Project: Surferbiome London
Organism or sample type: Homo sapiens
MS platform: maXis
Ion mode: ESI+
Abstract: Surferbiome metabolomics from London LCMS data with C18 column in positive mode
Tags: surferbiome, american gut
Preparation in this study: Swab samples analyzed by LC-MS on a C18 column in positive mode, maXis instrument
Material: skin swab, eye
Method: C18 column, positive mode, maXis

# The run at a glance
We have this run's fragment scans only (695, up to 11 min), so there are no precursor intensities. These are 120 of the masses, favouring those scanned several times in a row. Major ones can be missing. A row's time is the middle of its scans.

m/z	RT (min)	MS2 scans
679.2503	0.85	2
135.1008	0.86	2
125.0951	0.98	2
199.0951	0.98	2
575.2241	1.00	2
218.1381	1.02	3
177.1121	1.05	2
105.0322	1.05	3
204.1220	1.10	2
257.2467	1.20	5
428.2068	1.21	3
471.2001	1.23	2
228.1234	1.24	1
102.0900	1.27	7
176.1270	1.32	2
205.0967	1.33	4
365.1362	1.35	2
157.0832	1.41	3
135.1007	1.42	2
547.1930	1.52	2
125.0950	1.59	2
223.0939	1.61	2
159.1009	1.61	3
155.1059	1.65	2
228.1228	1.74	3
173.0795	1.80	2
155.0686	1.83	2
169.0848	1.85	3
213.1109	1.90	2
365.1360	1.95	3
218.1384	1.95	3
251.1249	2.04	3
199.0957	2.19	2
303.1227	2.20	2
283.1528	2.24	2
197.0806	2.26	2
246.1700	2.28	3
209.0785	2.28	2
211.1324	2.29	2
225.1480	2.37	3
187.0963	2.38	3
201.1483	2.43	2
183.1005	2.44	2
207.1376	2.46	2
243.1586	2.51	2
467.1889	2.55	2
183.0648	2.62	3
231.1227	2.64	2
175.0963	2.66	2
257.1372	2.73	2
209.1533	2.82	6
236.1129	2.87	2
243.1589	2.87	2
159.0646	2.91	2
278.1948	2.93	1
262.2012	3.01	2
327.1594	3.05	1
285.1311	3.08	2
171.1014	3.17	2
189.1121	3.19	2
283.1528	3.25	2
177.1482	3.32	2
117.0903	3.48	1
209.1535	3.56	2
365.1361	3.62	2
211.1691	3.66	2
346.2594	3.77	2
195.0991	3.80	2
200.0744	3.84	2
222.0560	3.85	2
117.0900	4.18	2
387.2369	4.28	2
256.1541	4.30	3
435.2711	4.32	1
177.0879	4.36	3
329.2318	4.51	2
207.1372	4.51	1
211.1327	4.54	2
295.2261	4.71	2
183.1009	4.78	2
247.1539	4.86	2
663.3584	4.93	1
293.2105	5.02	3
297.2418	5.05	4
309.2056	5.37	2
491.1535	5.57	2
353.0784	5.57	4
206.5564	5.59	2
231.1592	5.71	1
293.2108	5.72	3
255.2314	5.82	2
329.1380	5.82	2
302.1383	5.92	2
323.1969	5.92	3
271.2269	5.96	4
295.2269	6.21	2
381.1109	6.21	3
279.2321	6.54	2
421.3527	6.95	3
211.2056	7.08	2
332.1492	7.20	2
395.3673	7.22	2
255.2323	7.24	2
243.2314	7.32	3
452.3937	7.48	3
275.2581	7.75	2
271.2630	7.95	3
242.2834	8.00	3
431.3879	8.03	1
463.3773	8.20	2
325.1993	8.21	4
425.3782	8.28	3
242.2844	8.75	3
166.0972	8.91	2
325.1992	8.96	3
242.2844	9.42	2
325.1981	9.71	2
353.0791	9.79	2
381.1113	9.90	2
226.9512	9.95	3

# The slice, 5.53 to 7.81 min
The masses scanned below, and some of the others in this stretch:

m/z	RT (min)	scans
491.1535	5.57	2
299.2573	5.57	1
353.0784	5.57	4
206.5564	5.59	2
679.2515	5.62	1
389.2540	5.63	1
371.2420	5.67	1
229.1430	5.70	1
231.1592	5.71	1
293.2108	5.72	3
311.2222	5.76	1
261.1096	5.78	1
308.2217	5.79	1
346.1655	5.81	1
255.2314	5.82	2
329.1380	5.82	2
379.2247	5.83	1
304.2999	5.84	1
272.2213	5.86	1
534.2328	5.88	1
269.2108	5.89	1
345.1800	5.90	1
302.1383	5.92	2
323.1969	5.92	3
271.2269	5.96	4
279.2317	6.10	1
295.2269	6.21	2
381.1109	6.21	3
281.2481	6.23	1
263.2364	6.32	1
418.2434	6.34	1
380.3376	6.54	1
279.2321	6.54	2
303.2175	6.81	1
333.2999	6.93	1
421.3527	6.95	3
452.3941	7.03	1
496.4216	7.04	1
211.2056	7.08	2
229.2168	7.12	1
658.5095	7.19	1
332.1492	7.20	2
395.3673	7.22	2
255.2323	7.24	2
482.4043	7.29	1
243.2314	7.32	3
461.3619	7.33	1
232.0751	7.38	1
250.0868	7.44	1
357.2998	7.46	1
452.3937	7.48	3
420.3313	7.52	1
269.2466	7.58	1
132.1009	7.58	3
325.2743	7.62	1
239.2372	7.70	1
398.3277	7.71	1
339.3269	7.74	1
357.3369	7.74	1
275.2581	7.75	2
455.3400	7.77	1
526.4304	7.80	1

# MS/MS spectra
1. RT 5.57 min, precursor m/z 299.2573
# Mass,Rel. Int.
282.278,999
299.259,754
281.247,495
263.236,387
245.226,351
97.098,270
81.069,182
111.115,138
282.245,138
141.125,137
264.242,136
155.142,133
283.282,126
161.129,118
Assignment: Fragments with one fitting formula: 81.069 C6H9+.

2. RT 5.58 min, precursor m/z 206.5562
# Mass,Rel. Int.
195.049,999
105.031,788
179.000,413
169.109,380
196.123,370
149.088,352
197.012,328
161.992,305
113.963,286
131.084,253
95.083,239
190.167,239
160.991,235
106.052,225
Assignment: No confident match or formula.

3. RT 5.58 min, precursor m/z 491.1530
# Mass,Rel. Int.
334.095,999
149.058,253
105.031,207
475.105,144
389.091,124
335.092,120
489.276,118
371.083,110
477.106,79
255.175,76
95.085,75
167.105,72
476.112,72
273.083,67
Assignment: Fragments with one fitting formula: 95.085 C7H11+.

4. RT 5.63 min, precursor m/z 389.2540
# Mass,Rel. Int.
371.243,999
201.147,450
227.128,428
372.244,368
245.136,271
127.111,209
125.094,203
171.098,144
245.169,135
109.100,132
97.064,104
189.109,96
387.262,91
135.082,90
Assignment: Ion formula probably C20H37O7+.
Assigned peaks: 97.064: C6H9O+; 109.100: C8H13+; 127.111: C8H15O+; 201.147: C11H21O3+; 227.128: C12H19O4+; 245.136: C12H21O5+; 371.243: C20H35O6+

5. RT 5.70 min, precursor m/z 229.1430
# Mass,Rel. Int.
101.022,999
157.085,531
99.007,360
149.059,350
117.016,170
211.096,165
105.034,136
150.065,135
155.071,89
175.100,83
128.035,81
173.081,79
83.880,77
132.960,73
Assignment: Ion formula probably C12H21O4+. Much of the strong signal is not assigned to this ion.

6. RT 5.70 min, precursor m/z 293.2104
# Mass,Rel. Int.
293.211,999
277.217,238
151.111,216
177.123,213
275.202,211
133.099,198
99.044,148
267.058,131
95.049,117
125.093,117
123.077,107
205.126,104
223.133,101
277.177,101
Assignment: Composition C18H29O3+; not identified further. This scan alone may not settle the call.

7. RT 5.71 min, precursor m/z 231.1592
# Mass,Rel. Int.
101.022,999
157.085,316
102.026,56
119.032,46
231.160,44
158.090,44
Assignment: [M+H]+ of C12H22O4; best candidate, uncertain: Dibutyl succinate, CCCCOC(=O)CCC(=O)OCCCC. This scan alone may not settle the call.
Ranked candidates for C12H22O4 [M+H]+: Dibutyl succinate, CCCCOC(=O)CCC(=O)OCCCC: 70%; other: 30%
Assigned peaks: 101.022: C4H5O3+; 157.085: C8H13O3+; 231.160: C12H23O4+ (precursor)

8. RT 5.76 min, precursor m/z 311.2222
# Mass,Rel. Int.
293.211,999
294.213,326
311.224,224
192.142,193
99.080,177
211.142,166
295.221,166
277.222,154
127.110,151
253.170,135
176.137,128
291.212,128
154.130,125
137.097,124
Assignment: Composition C18H31O4+; not identified further. Much of the strong signal is not assigned to this ion.

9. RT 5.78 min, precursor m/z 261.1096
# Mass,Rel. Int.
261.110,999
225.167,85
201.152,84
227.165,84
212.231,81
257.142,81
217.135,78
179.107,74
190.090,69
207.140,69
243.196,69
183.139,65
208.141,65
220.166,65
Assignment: Composition C13H18NaO4+; not identified further. Another ion of the same compound would help confirm this.

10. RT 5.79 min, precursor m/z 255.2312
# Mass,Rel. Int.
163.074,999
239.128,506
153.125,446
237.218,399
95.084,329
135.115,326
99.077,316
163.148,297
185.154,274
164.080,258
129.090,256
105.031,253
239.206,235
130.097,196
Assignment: Composition C16H31O2+; not identified further. This scan alone may not settle the call. Much of the strong signal is not assigned to this ion.

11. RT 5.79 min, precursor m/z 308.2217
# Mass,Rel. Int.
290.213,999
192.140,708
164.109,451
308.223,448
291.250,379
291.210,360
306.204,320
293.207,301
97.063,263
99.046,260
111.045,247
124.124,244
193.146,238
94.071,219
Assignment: Ion formula probably C18H30NO3+.

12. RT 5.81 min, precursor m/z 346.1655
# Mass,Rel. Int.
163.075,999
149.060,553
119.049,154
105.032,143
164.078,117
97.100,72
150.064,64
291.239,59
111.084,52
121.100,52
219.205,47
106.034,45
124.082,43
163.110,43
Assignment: Composition C19H24NO5+; not identified further. This scan alone may not settle the call.
Assigned peaks: 119.049: C8H7O+; 121.100: C9H13+; 149.060: C9H9O2+; 163.075: C10H11O2+

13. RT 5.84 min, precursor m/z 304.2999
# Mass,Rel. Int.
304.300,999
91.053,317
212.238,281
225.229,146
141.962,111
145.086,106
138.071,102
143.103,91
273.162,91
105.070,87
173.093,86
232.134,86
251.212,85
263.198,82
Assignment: Composition C21H38N+; not identified further.

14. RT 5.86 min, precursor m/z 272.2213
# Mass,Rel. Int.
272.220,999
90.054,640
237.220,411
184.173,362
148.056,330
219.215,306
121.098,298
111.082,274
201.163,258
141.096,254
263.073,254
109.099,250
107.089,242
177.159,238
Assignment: Ion formula probably C15H30NO3+. Much of the strong signal is not assigned to this ion.

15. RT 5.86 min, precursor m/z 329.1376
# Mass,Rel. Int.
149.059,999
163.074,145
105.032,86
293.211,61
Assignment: C19H21O5+; most likely C19H20O5 as [M+H]+. No structure assigned. This scan alone may not settle the call.
Assigned peaks: 149.059: C9H9O2+; 163.074: C10H11O2+

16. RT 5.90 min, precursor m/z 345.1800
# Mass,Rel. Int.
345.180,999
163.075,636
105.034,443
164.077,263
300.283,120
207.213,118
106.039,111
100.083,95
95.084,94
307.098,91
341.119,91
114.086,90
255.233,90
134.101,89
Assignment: Ion formula probably C15H31NaO5P+. Another ion of the same compound would help confirm this.

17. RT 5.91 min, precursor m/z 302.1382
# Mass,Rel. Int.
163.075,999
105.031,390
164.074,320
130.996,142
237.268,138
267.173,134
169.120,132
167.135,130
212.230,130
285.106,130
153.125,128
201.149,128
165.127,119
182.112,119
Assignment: Ion formula probably C17H20NO4+. Much of the strong signal is not assigned to this ion.

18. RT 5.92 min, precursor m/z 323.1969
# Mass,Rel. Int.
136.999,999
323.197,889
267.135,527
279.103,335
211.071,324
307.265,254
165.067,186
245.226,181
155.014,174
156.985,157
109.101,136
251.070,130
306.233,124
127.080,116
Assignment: [M+H]+ of C15H31O5P; best candidate, uncertain: butyl 3-dibutoxyphosphorylpropanoate, CCCCOC(=O)CCP(=O)(OCCCC)OCCCC. This scan alone may not settle the call.
Ranked candidates for C15H31O5P [M+H]+: butyl 3-dibutoxyphosphorylpropanoate, CCCCOC(=O)CCP(=O)(OCCCC)OCCCC: 55%; other: 45%
Assigned peaks: 109.101: C8H13+; 136.999: C3H6O4P+; 165.067: C6H14O3P+; 211.071: C7H16O5P+; 267.135: C11H24O5P+; 323.197: C15H32O5P+ (precursor)

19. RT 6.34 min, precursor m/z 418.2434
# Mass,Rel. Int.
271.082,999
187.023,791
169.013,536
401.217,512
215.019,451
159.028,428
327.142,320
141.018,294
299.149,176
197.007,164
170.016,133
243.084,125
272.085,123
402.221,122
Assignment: C20H36NO8+; most likely C20H32O8 as [M+NH4]+. No structure assigned. Likely class: Carboxylic acids and derivatives.
Assigned peaks: 141.018: C6H5O4+; 159.028: C6H7O5+; 169.013: C7H5O5+; 187.023: C7H7O6+; 197.007: C8H5O6+; 215.019: C8H7O7+; 243.084: C11H15O6+; 299.149: C15H23O6+; 401.217: C20H33O8+

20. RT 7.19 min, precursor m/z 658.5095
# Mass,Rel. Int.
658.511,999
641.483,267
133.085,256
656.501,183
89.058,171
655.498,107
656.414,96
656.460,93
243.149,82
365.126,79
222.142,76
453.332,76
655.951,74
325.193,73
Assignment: Ion formula probably C33H72NO11+.

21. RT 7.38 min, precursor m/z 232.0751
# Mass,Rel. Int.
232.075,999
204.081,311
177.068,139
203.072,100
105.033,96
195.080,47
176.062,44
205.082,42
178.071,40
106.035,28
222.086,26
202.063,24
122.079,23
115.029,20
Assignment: Ion formula probably C16H10NO+. Another ion of the same compound would help confirm this.
Assigned peaks: 105.033: C7H5O+; 176.062: C14H8+•; 177.068: C14H9+; 203.072: C15H9N+•; 204.081: C15H10N+; 232.075: C16H10NO+ (precursor)

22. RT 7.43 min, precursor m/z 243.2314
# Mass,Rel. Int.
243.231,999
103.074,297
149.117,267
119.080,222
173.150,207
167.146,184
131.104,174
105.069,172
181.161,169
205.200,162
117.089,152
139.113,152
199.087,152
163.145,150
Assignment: Ion formula probably C15H31O2+. Much of the strong signal is not assigned to this ion.

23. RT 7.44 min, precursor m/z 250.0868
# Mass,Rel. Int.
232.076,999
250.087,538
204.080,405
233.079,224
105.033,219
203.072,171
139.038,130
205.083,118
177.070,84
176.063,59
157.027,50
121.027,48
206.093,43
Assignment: [M+H]+ of C16H11NO2; best candidate, uncertain: 2-Cyano-3,3-diphenylacrylic acid, N#CC(C(=O)O)=C(c1ccccc1)c1ccccc1.
Ranked candidates for C16H11NO2 [M+H]+: 2-Cyano-3,3-diphenylacrylic acid, N#CC(C(=O)O)=C(c1ccccc1)c1ccccc1: 64%; other: 36%
Assigned peaks: 105.033: C7H5O+; 121.027: C7H5O2+; 177.070: C14H9+; 203.072: C15H9N+•; 204.080: C15H10N+; 232.076: C16H10NO+; 250.087: C16H12NO2+ (precursor)

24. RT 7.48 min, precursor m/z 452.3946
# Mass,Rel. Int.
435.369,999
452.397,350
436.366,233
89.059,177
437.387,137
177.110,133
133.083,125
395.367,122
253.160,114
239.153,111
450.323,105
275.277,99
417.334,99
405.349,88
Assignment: Composition C24H54NO6+; not identified further. This scan alone may not settle the call.

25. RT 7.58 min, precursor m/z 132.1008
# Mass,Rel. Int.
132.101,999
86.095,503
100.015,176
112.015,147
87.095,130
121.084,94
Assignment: Neutral losses: CH2O2 to 86.095.

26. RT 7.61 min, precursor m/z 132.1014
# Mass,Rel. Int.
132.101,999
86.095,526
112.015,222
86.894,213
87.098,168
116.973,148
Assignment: C6H14NO2+; most likely C6H13NO2 as [M+H]+. No structure assigned.

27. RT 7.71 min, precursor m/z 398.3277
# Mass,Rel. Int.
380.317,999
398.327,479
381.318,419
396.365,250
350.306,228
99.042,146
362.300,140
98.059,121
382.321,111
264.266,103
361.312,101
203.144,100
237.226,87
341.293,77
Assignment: Ion formula probably C23H44NO4+.

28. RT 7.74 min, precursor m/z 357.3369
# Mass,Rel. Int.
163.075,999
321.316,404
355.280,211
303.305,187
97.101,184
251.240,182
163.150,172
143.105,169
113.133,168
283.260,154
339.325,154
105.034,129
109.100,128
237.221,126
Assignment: Composition C22H45O3+; not identified further.

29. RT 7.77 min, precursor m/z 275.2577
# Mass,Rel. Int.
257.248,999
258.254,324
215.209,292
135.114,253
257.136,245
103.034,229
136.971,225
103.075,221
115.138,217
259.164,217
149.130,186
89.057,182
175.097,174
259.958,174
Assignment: Ion formula probably C16H35O3+. This scan alone may not settle the call. Much of the strong signal is not assigned to this ion.

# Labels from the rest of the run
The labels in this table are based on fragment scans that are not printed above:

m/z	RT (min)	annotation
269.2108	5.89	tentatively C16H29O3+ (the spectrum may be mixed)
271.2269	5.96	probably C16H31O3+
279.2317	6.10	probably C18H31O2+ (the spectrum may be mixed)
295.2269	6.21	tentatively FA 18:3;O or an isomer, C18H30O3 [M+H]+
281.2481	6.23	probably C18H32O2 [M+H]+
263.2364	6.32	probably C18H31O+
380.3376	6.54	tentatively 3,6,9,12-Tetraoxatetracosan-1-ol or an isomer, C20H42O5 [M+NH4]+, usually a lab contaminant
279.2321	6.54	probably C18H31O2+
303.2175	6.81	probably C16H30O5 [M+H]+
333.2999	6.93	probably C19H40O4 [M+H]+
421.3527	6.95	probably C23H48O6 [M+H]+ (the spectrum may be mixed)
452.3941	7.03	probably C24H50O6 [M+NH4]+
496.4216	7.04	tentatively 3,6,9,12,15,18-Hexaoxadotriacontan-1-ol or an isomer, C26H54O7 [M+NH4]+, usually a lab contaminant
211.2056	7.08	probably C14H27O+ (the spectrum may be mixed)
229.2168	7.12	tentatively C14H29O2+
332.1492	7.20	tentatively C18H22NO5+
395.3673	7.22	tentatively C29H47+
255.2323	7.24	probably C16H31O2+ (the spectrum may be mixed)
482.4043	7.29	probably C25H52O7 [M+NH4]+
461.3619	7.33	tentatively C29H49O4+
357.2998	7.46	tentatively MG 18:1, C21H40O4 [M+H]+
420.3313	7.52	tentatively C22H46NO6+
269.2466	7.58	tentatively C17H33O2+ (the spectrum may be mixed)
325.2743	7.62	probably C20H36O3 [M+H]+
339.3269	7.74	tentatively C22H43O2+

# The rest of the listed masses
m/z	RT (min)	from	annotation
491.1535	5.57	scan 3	unlabelled
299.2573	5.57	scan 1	unlabelled
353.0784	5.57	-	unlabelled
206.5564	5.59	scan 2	unlabelled
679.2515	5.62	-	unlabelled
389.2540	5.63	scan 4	tentatively C20H37O7+
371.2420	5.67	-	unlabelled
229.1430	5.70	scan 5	tentatively C12H21O4+ (the spectrum may be mixed)
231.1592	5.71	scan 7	tentatively Dibutyl succinate, C12H22O4 [M+H]+, usually a lab contaminant
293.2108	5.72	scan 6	probably C18H29O3+
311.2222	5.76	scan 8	probably C18H31O4+ (the spectrum may be mixed)
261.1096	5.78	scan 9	probably C13H18NaO4+
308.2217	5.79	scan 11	tentatively C18H30NO3+
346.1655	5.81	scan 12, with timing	probably [M+NH4]+ of the molecule that gives 329.1380 (C19H20O5)
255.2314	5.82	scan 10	probably C16H31O2+ (the spectrum may be mixed)
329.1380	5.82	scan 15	probably C19H20O5 [M+H]+
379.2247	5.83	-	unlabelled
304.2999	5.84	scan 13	probably C21H38N+
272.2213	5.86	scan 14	tentatively C15H30NO3+ (the spectrum may be mixed)
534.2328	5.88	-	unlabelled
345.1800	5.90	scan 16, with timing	probably [M+Na]+ of the molecule that gives 323.1969 (tentatively butyl 3-dibutoxyphosphorylpropanoate), usually a lab contaminant
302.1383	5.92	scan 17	tentatively C17H20NO4+ (the spectrum may be mixed)
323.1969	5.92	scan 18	tentatively butyl 3-dibutoxyphosphorylpropanoate, C15H31O5P [M+H]+, usually a lab contaminant
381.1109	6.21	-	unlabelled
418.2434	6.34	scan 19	probably C20H32O8 [M+NH4]+
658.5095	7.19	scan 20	tentatively C33H72NO11+
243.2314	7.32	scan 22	tentatively C15H31O2+ (the spectrum may be mixed)
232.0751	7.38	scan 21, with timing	probably [M+H-H2O]+ of the molecule that gives 250.0868 (tentatively 2-Cyano-3,3-diphenylacrylic acid)
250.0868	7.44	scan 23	tentatively 2-Cyano-3,3-diphenylacrylic acid, C16H11NO2 [M+H]+
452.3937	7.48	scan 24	probably C24H54NO6+
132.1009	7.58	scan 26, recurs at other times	probably C6H13NO2 [M+H]+ (perhaps background, or a peak's tail)
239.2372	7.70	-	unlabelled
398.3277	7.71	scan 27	tentatively C23H44NO4+
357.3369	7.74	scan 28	probably C22H45O3+
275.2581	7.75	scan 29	tentatively C16H35O3+ (the spectrum may be mixed)
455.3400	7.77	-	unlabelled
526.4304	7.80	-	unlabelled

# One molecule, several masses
- At 5.82 min, 2 masses probably come from one molecule, C19H20O5: 329.1380 [M+H]+ and 346.1655 [M+NH4]+.
- At 5.92 min, 2 masses probably come from one molecule, tentatively butyl 3-dibutoxyphosphorylpropanoate (C15H31O5P), usually a lab contaminant: 323.1969 [M+H]+ and 345.1800 [M+Na]+.
- At 7.44 min, 2 masses probably come from one molecule, tentatively 2-Cyano-3,3-diphenylacrylic acid (C16H11NO2): 250.0868 [M+H]+ and 232.0751 [M+H-H2O]+.